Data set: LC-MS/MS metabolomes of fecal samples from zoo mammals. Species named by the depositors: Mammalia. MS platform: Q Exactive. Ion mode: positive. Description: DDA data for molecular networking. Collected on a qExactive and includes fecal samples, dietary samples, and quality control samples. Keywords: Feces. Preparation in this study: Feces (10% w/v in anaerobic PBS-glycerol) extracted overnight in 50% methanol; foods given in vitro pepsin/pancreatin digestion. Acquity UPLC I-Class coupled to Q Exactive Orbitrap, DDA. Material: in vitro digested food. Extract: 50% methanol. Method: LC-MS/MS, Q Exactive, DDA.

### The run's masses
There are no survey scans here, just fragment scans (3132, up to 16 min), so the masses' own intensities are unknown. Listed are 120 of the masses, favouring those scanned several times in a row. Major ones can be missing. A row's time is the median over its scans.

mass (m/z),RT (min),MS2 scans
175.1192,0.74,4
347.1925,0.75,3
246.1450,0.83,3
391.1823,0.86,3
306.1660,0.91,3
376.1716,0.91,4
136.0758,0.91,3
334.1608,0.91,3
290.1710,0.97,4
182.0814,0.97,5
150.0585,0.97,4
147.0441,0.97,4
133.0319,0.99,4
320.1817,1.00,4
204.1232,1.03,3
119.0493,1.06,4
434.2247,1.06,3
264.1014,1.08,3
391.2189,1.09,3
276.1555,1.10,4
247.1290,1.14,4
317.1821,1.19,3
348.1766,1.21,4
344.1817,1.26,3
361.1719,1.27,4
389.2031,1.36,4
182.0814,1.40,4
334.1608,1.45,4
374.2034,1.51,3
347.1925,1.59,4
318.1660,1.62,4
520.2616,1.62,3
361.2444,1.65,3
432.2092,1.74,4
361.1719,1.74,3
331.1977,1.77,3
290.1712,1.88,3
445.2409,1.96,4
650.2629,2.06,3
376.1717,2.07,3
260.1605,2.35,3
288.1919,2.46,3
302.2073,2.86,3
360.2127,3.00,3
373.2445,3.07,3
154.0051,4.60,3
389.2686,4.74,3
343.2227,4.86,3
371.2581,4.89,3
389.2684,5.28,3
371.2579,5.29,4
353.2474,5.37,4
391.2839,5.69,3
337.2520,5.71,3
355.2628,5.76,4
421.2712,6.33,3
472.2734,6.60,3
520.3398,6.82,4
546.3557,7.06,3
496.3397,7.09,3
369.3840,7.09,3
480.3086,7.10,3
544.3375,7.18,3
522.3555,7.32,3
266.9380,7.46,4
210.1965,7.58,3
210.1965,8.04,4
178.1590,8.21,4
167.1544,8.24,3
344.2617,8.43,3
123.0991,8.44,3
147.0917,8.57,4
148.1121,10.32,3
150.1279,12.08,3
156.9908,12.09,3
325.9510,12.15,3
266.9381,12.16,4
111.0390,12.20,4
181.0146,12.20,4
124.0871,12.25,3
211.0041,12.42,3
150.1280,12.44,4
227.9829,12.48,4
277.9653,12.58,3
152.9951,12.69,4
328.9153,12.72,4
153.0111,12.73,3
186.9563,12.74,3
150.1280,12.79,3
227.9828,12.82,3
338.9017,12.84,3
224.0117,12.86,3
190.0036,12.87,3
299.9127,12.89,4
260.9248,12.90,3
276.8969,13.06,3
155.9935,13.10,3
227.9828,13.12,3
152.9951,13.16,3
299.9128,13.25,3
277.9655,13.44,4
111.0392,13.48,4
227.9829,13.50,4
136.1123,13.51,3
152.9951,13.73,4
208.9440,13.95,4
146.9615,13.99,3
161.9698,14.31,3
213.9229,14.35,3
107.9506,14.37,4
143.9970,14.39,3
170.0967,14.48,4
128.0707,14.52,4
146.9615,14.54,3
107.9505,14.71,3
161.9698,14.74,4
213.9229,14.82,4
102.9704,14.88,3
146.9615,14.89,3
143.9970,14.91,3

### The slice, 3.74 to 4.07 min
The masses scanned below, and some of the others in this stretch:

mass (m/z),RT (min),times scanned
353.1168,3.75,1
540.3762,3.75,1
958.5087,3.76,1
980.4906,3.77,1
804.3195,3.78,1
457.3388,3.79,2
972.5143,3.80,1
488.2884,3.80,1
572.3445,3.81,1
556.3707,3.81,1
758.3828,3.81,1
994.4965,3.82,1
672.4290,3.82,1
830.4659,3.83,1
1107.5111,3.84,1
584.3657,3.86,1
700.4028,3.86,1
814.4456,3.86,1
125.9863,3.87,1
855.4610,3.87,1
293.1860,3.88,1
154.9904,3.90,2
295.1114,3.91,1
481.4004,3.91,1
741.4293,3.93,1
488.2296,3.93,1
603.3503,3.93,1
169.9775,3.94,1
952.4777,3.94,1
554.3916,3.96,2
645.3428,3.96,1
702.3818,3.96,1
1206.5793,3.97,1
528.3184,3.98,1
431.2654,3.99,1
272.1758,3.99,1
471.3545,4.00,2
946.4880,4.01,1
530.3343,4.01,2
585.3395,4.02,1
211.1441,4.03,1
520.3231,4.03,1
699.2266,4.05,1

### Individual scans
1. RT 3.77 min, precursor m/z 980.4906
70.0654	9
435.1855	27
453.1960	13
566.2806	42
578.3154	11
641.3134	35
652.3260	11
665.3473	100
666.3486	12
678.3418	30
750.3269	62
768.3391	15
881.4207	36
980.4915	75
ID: Best ion formula, uncertain: C42H71N9NaO16+.
Fragment ions: 70.0654: C4H8N+; 881.4207: C37H62N8NaO15+ (loss of C5H9NO); 980.4915: precursor

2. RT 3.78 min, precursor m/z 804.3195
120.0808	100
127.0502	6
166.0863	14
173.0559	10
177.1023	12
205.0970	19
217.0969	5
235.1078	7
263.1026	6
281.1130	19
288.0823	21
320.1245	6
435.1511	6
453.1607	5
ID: Tentatively NC(Cc1ccccc1)C(=O)NCC(=O)NC(Cc1ccccc1)C(=O)NC(CC(=O)O)C(=O)NCC(=O)NC(CC(=O)O)C(=O)NC(Cc1ccccc1)C(=O)O or a related isomer (C39H45N7O12, [M+H]+).
Fragment ions: 120.0808: C8H10N+; 127.0502: C5H7N2O2+; 166.0863: C9H12NO2+; 173.0559: C6H9N2O4+; 177.1023: C10H13N2O+; 205.0970: C11H13N2O2+; 217.0969: C12H13N2O2+; 235.1078: C12H15N2O3+; 263.1026: C13H15N2O4+; 281.1130: C13H17N2O5+; 288.0823: C10H14N3O7+; 453.1607: C19H25N4O9+
Possible structures for C39H45N7O12 [M+H]+ (probability): 0.31 NC(Cc1ccccc1)C(=O)NCC(=O)NC(Cc1ccccc1)C(=O)NC(CC(=O)O)C(=O)NCC(=O)NC(CC(=O)O)C(=O)NC(Cc1ccccc1)C(=O)O; 0.69 not listed

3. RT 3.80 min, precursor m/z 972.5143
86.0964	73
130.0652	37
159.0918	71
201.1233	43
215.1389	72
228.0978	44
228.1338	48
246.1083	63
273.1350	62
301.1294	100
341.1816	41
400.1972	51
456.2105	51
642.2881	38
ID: Best ion formula, uncertain: C45H70N11O13+.
Fragment ions: 86.0964: C5H12N+; 130.0652: C9H8N+; 159.0918: C10H11N2+; 201.1233: C9H17N2O3+; 215.1389: C10H19N2O3+; 228.0978: C9H14N3O4+; 228.1338: C10H18N3O3+; 246.1083: C9H16N3O5+; 273.1350: C14H17N4O2+; 301.1294: C15H17N4O3+; 456.2105: C20H26N9O4+

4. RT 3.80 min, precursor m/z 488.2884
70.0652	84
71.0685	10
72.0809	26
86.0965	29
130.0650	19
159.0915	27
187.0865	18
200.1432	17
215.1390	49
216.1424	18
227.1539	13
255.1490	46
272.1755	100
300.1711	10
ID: Fragments with one fitting formula: 159.0915 C10H11N2+, 130.0650 C9H8N+, 86.0965 C5H12N+, 72.0809 C4H10N+, 70.0652 C4H8N+. Commonly read as 159.0915 (tryptophan immonium), 130.0650 (indole methylene), 86.0965 (leucine or isoleucine immonium), though other structures fit. Ranked ion formulas (unconfirmed): C28H39N3NaO3+ 0.09. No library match.

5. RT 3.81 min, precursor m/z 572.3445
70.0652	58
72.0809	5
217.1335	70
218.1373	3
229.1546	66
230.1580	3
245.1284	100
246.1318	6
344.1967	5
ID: Likely formula C30H45N5O6 ([M+H]+, ion C30H46N5O6+).
Fragment ions: 70.0652: C4H8N+; 72.0809: C4H10N+; 217.1335: C13H17N2O+; 229.1546: C11H21N2O3+; 245.1284: C14H17N2O2+; 344.1967: C19H26N3O3+
Possible structures for C30H45N5O6 [M+H]+ (probability): 0.15 CCC(C)C(NC(=O)C1CCCN1C(=O)C(NC(=O)C(Cc1ccccc1)NC(=O)C1CCCN1)C(C)C)C(=O)O (in silico); 0.85 not listed

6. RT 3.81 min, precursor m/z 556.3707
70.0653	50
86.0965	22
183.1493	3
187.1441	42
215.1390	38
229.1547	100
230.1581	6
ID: The ion is C27H50N5O7+. Class: Polypeptides.
Fragment ions: 70.0653: C4H8N+; 86.0965: C5H12N+; 187.1441: C9H19N2O2+; 215.1390: C10H19N2O3+; 229.1547: C11H21N2O3+

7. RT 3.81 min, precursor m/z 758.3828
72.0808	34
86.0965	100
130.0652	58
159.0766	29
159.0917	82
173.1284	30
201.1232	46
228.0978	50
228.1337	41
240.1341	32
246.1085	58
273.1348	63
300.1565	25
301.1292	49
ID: Likely formula C35H51N9O10 ([M+H]+, ion C35H52N9O10+). Class: Carboxylic acids and derivatives.
Fragment ions: 72.0808: C4H10N+; 86.0965: C5H12N+; 130.0652: C9H8N+; 159.0766: C6H11N2O3+; 159.0917: C10H11N2+; 173.1284: C8H17N2O2+; 201.1232: C9H17N2O3+; 228.0978: C9H14N3O4+; 228.1337: C10H18N3O3+; 240.1341: C11H18N3O3+; 246.1085: C9H16N3O5+; 273.1348: C14H17N4O2+; 300.1565: C14H18N7O+; 301.1292: C15H17N4O3+

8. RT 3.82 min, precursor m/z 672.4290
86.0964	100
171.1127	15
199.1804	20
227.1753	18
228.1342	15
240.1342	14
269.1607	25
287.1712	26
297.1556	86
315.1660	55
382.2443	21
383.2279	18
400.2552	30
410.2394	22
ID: Likely formula C31H57N7O9 ([M+H]+, ion C31H58N7O9+). Class: Carboxylic acids and derivatives.
Fragment ions: 86.0964: C5H12N+; 171.1127: C8H15N2O2+; 199.1804: C11H23N2O+; 227.1753: C12H23N2O2+; 228.1342: C10H18N3O3+; 240.1342: C11H18N3O3+; 269.1607: C12H21N4O3+; 287.1712: C12H23N4O4+; 297.1556: C13H21N4O4+

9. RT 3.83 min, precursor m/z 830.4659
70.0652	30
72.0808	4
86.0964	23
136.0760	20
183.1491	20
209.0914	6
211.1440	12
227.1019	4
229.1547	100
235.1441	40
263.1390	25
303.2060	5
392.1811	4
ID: Fragments with one fitting formula: 136.0760 C8H10NO+, 86.0964 C5H12N+, 70.0652 C4H8N+. Commonly read as 136.0760 (tyrosine immonium), 86.0964 (leucine or isoleucine immonium), 70.0652 (proline immonium), though other structures fit. No confident formula. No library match.

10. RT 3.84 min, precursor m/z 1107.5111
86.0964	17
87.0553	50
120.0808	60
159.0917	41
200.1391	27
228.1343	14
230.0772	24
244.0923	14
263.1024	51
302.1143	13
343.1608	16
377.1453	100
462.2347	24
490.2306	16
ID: Fragments with one fitting formula: 159.0917 C10H11N2+, 120.0808 C8H10N+, 87.0553 C3H7N2O+, 86.0964 C5H12N+. Commonly read as 159.0917 (tryptophan immonium), 120.0808 (phenylalanine immonium), 86.0964 (leucine or isoleucine immonium), though other structures fit. No confident formula. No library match.

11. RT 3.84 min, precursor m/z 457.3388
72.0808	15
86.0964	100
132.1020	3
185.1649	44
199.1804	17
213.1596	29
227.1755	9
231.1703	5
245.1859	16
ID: The ion is C23H45N4O5+.
Fragment ions: 72.0808: C4H10N+; 86.0964: C5H12N+; 185.1649: C10H21N2O+; 199.1804: C11H23N2O+; 213.1596: C11H21N2O2+; 227.1755: C12H23N2O2+; 231.1703: C11H23N2O3+; 245.1859: C12H25N2O3+

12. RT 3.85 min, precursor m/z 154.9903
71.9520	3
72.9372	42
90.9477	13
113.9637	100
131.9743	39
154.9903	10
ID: Likely inorganic or metal-containing ion.

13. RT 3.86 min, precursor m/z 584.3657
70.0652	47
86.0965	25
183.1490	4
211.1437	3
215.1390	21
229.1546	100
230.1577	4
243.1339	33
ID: Best ion formula, uncertain: C28H50N5O8+.
Fragment ions: 70.0652: C4H8N+; 86.0965: C5H12N+; 215.1390: C10H19N2O3+; 229.1546: C11H21N2O3+; 243.1339: C11H19N2O4+

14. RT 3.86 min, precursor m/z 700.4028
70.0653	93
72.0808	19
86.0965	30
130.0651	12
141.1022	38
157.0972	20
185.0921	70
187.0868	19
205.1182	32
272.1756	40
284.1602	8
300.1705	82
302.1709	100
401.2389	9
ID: Likely formula C35H53N7O8 ([M+H]+, ion C35H54N7O8+). Class: Polypeptides.
Fragment ions: 70.0653: C4H8N+; 72.0808: C4H10N+; 86.0965: C5H12N+; 130.0651: C9H8N+; 141.1022: C7H13N2O+; 157.0972: C7H13N2O2+; 185.0921: C8H13N2O3+; 187.0868: C11H11N2O+; 205.1182: C8H17N2O4+; 272.1756: C16H22N3O+; 284.1602: C13H22N3O4+; 300.1705: C17H22N3O2+; 302.1709: C13H24N3O5+; 401.2389: C18H33N4O6+

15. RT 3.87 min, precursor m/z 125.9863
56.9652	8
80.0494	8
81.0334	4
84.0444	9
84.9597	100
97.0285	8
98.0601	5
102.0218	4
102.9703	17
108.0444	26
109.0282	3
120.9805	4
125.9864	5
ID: Probably not a sample metabolite as such: calcium adduct ion, CaC3H4NO2+.

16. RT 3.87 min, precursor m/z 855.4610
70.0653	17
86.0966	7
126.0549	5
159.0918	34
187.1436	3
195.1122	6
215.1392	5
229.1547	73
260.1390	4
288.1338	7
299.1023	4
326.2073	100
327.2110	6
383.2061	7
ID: Fragments with one fitting formula: 159.0918 C10H11N2+, 86.0966 C5H12N+, 70.0653 C4H8N+. Commonly read as 159.0918 (tryptophan immonium), 70.0653 (proline immonium), though other structures fit. No confident formula. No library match.

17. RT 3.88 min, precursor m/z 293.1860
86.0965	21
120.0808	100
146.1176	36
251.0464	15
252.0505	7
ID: Likely formula C16H24N2O3 ([M+H]+, ion C16H25N2O3+). Class: Carboxylic acids and derivatives.
Fragment ions: 86.0965: C5H12N+; 120.0808: C8H10N+; 146.1176: C7H16NO2+
Possible structures for C16H24N2O3 [M+H]+ (probability): 0.46 COC(=O)C(CC(C)C)NC(=O)C(N)Cc1ccccc1; 0.07 COC(=O)C(Cc1ccccc1)NC(=O)C(N)CC(C)C; 0.03 CCC(C)C(NC(=O)C(N)Cc1ccccc1)C(=O)OC (in silico); 0.44 not listed

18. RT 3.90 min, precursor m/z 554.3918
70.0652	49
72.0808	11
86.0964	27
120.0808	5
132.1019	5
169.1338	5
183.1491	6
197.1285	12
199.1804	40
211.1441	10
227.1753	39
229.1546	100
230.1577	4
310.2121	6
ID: Likely formula C28H51N5O6 ([M+H]+, ion C28H52N5O6+). Class: Polypeptides.
Fragment ions: 70.0652: C4H8N+; 72.0808: C4H10N+; 86.0964: C5H12N+; 120.0808: C8H10N+; 132.1019: C6H14NO2+; 169.1338: C9H17N2O+; 183.1491: C10H19N2O+; 197.1285: C10H17N2O2+; 199.1804: C11H23N2O+; 211.1441: C11H19N2O2+; 227.1753: C12H23N2O2+; 229.1546: C11H21N2O3+; 310.2121: C16H28N3O3+

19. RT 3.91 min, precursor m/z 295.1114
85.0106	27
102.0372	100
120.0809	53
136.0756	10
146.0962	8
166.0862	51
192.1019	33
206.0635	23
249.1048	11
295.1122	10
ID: Likely formula C14H18N2O3S ([M+H]+, ion C14H19N2O3S+). Class: Carboxylic acids and derivatives.
Fragment ions: 85.0106: C4H5S+; 102.0372: C4H8NS+; 120.0809: C8H10N+; 136.0756: C8H10NO+; 146.0962: C10H12N+; 166.0862: C9H12NO2+; 192.1019: C11H14NO2+; 206.0635: C11H12NOS+ (loss of C3H7NO2); 249.1048: C13H17N2OS+ (loss of CH2O2); 295.1122: precursor
Possible structures for C14H18N2O3S [M+H]+ (probability): 0.20 CC1NC(C(=O)NC(Cc2ccccc2)C(=O)O)CS1; 0.80 not listed

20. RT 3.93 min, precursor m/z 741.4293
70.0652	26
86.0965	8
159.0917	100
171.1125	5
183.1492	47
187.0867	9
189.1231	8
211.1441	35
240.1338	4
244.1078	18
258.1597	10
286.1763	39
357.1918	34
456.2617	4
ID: Best ion formula, uncertain: C37H57N8O8+.
Fragment ions: 70.0652: C4H8N+; 86.0965: C5H12N+; 159.0917: C10H11N2+; 171.1125: C8H15N2O2+; 183.1492: C10H19N2O+; 187.0867: C11H11N2O+; 189.1231: C8H17N2O3+; 211.1441: C11H19N2O2+; 240.1338: C11H18N3O3+; 244.1078: C13H14N3O2+; 258.1597: C15H20N3O+; 286.1763: C13H24N3O4+

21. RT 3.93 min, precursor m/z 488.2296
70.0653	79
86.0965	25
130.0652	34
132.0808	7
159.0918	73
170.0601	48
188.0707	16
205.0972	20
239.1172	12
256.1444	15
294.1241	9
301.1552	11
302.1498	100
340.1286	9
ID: Likely NC(Cc1c[nH]c2ccccc12)C(=O)N1CCCC1C(=O)NC(Cc1c[nH]c2ccccc12)C(=O)O or a close isomer (C27H29N5O4, [M+H]+).
Fragment ions: 70.0653: C4H8N+; 86.0965: C5H12N+; 130.0652: C9H8N+; 132.0808: C9H10N+; 159.0918: C10H11N2+; 170.0601: C11H8NO+; 188.0707: C11H10NO2+; 205.0972: C11H13N2O2+; 239.1172: C15H15N2O+; 256.1444: C15H18N3O+; 294.1241: C17H16N3O2+; 301.1552: C17H21N2O3+; 302.1498: C16H20N3O3+; 340.1286: C18H18N3O4+

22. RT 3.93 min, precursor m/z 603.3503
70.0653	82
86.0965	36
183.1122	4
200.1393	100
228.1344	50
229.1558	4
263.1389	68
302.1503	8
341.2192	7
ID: Likely formula C30H46N6O7 ([M+H]+, ion C30H47N6O7+).
Fragment ions: 70.0653: C4H8N+; 86.0965: C5H12N+; 183.1122: C9H15N2O2+; 200.1393: C9H18N3O2+; 228.1344: C10H18N3O3+; 263.1389: C14H19N2O3+; 302.1503: C16H20N3O3+; 341.2192: C16H29N4O4+
Possible structures for C30H46N6O7 [M+H]+ (probability): 0.11 CCC(C)C(NC(=O)C(N)CC(N)=O)C(=O)NC(C(=O)N1CCCC1C(=O)NC(Cc1ccccc1)C(=O)O)C(C)CC (in silico); 0.89 not listed

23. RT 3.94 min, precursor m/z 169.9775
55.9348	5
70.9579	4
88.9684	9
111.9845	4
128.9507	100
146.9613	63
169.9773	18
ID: Likely inorganic or metal-containing ion.

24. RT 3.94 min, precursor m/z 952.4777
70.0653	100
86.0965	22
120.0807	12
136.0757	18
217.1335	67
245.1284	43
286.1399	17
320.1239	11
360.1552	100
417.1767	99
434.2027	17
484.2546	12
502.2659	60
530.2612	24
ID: Likely formula C46H65N9O13 ([M+H]+, ion C46H66N9O13+).
Fragment ions: 70.0653: C4H8N+; 86.0965: C5H12N+; 120.0807: C8H10N+; 136.0757: C8H10NO+; 217.1335: C13H17N2O+; 245.1284: C14H17N2O2+; 286.1399: C12H20N3O5+; 320.1239: C15H18N3O5+; 360.1552: C18H22N3O5+

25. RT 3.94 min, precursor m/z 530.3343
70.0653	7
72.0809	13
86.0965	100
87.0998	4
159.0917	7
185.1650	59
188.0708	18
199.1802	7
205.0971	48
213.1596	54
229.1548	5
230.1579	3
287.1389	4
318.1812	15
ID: Likely formula C28H43N5O5 ([M+H]+, ion C28H44N5O5+). Class: Polypeptides.
Fragment ions: 70.0653: C4H8N+; 72.0809: C4H10N+; 86.0965: C5H12N+; 159.0917: C10H11N2+; 185.1650: C10H21N2O+; 188.0708: C11H10NO2+; 199.1802: C11H23N2O+; 205.0971: C11H13N2O2+; 213.1596: C11H21N2O2+; 229.1548: C11H21N2O3+; 287.1389: C16H19N2O3+; 318.1812: C17H24N3O3+

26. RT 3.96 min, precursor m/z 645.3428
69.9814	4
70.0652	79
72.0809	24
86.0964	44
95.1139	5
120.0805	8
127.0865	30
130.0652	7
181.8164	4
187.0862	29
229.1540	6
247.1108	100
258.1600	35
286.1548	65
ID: The ion is C32H49N6O6S+. Class: Polypeptides.
Fragment ions: 70.0652: C4H8N+; 72.0809: C4H10N+; 86.0964: C5H12N+; 120.0805: C8H10N+; 127.0865: C6H11N2O+; 130.0652: C9H8N+; 187.0862: C11H11N2O+; 229.1540: C11H21N2O3+; 258.1600: C15H20N3O+

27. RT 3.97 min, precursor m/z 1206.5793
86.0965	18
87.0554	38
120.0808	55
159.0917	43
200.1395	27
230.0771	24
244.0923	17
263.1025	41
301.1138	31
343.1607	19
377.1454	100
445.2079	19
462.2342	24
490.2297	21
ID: Best ion formula, uncertain: C56H80N13O17+.
Fragment ions: 86.0965: C5H12N+; 87.0554: C3H7N2O+; 120.0808: C8H10N+; 159.0917: C10H11N2+; 200.1395: C9H18N3O2+; 230.0771: C8H12N3O5+; 244.0923: C9H14N3O5+; 263.1025: C13H15N2O4+

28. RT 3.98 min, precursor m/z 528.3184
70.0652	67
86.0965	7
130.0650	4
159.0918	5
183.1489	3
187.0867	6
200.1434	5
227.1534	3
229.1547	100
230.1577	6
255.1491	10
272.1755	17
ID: The ion is C28H42N5O5+.
Fragment ions: 70.0652: C4H8N+; 86.0965: C5H12N+; 159.0918: C10H11N2+; 187.0867: C11H11N2O+; 200.1434: C14H18N+; 229.1547: C11H21N2O3+; 255.1491: C16H19N2O+; 272.1755: C16H22N3O+

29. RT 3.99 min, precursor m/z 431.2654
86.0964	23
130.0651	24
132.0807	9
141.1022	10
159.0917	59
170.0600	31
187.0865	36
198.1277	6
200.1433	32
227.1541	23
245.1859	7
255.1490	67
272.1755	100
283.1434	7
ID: Tentatively CCC(C)C(NC(=O)C(N)Cc1c[nH]c2ccccc12)C(=O)NC(CC(C)C)C(=O)O or a related isomer (C23H34N4O4, [M+H]+).
Fragment ions: 86.0964: C5H12N+; 130.0651: C9H8N+; 132.0807: C9H10N+; 141.1022: C7H13N2O+; 159.0917: C10H11N2+; 170.0600: C11H8NO+; 187.0865: C11H11N2O+; 198.1277: C14H16N+; 200.1433: C14H18N+; 227.1541: C15H19N2+; 245.1859: C12H25N2O3+; 255.1490: C16H19N2O+; 272.1755: C16H22N3O+; 283.1434: C17H19N2O2+
Possible structures for C23H34N4O4 [M+H]+ (probability): 0.13 CCC(C)C(NC(=O)C(N)Cc1c[nH]c2ccccc12)C(=O)NC(CC(C)C)C(=O)O; 0.11 CCC(C)C(NC(=O)C(CC(C)C)NC(=O)C(N)Cc1c[nH]c2ccccc12)C(=O)O; 0.09 CCC(C)C(NC(=O)C(NC(=O)C(N)Cc1c[nH]c2ccccc12)C(C)CC)C(=O)O; 0.09 CC(C)CC(NC(=O)C(CC(C)C)NC(=O)C(N)Cc1c[nH]c2ccccc12)C(=O)O; 0.58 not listed

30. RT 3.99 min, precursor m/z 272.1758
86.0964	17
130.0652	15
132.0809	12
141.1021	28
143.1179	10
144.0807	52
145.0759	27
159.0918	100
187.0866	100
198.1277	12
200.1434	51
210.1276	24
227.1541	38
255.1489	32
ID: The ion is C16H22N3O+. May be an in-source fragment.
Fragment ions: 86.0964: C5H12N+; 130.0652: C9H8N+; 132.0809: C9H10N+; 141.1021: C7H13N2O+; 143.1179: C7H15N2O+; 144.0807: C10H10N+; 145.0759: C9H9N2+; 159.0918: C10H11N2+; 187.0866: C11H11N2O+ (loss of C5H11N); 198.1277: C14H16N+ (loss of C2H6N2O); 200.1434: C14H18N+ (loss of C2H4N2O); 210.1276: C15H16N+ (loss of CH6N2O); 227.1541: C15H19N2+ (loss of CH3NO); 255.1489: C16H19N2O+ (loss of NH3)

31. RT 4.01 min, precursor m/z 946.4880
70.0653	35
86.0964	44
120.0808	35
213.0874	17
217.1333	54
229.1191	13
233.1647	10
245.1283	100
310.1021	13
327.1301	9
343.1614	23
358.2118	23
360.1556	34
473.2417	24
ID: Fragments with one fitting formula: 120.0808 C8H10N+, 86.0964 C5H12N+, 70.0653 C4H8N+. Commonly read as 120.0808 (phenylalanine immonium), 86.0964 (leucine or isoleucine immonium), 70.0653 (proline immonium), though other structures fit. No confident formula. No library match.

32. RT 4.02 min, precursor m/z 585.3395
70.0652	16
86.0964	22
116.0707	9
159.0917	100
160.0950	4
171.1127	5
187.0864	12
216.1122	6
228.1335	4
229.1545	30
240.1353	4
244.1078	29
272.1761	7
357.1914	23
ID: Best ion formula, uncertain: C30H45N6O6+.
Fragment ions: 70.0652: C4H8N+; 86.0964: C5H12N+; 116.0707: C5H10NO2+; 159.0917: C10H11N2+; 171.1127: C8H15N2O2+; 187.0864: C11H11N2O+; 216.1122: C12H14N3O+; 228.1335: C10H18N3O3+; 229.1545: C11H21N2O3+; 244.1078: C13H14N3O2+; 272.1761: C16H22N3O+; 357.1914: C19H25N4O3+

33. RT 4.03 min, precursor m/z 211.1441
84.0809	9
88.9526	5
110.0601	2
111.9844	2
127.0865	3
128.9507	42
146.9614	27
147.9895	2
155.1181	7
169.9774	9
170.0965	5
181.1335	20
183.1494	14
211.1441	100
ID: The ion is C11H19N2O2+. This ion alone may not settle the call.

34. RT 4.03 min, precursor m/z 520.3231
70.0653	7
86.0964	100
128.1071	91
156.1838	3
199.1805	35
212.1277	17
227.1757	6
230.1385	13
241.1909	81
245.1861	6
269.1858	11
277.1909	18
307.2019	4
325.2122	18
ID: Fragments with one fitting formula: 128.1071 C7H14NO+, 86.0964 C5H12N+, 70.0653 C4H8N+. Commonly read as 86.0964 (leucine or isoleucine immonium), though other structures fit. Ranked ion formulas (unconfirmed): C24H46N3O9+ 0.26. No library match.

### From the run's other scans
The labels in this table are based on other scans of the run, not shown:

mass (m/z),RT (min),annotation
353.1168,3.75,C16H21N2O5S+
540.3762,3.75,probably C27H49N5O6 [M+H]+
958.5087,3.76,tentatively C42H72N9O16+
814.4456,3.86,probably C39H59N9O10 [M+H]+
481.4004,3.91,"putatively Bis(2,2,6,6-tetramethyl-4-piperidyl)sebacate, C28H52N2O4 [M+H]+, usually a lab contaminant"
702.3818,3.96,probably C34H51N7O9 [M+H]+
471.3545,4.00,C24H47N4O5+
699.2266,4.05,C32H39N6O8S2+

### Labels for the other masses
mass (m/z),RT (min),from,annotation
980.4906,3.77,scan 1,tentatively C42H71N9NaO16+
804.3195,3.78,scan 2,"tentatively NC(Cc1ccccc1)C(=O)NCC(=O)NC(Cc1ccccc1)C(=O)NC(CC(=O)O)C(=O)NCC(=O)NC(CC(=O)O)C(=O)NC(Cc1ccccc1)C(=O)O or an isomer, C39H45N7O12 [M+H]+"
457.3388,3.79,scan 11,C23H45N4O5+
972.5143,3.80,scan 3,tentatively C45H70N11O13+
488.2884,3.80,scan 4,not assigned
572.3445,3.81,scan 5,probably C30H45N5O6 [M+H]+
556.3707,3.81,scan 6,C27H50N5O7+
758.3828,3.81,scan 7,probably C35H51N9O10 [M+H]+
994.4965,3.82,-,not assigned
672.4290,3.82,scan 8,probably C31H57N7O9 [M+H]+
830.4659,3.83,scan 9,not assigned
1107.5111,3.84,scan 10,not assigned
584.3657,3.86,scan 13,tentatively C28H50N5O8+
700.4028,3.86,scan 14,probably C35H53N7O8 [M+H]+
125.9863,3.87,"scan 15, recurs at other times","probably a calcium adduct ion (perhaps background, or a peak's tail)"
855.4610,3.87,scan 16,not assigned
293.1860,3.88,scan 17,probably C16H24N2O3 [M+H]+
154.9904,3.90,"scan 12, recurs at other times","probably an inorganic or metal-containing ion (perhaps background, or a peak's tail)"
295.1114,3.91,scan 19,probably C14H18N2O3S [M+H]+
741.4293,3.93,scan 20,tentatively C37H57N8O8+
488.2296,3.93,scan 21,"likely NC(Cc1c[nH]c2ccccc12)C(=O)N1CCCC1C(=O)NC(Cc1c[nH]c2ccccc12)C(=O)O or an isomer, C27H29N5O4 [M+H]+"
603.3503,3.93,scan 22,probably C30H46N6O7 [M+H]+
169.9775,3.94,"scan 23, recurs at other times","probably an inorganic or metal-containing ion (perhaps background, or a peak's tail)"
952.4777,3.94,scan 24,probably C46H65N9O13 [M+H]+
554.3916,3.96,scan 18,probably C28H51N5O6 [M+H]+
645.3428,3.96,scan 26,C32H49N6O6S+
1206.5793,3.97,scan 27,tentatively C56H80N13O17+
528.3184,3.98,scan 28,C28H42N5O5+
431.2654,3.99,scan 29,"tentatively CCC(C)C(NC(=O)C(N)Cc1c[nH]c2ccccc12)C(=O)NC(CC(C)C)C(=O)O or an isomer, C23H34N4O4 [M+H]+"
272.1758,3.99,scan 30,C16H22N3O+
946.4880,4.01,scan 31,not assigned
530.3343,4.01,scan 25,probably C28H43N5O5 [M+H]+
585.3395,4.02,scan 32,tentatively C30H45N6O6+
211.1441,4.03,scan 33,probably C11H19N2O2+
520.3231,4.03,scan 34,not assigned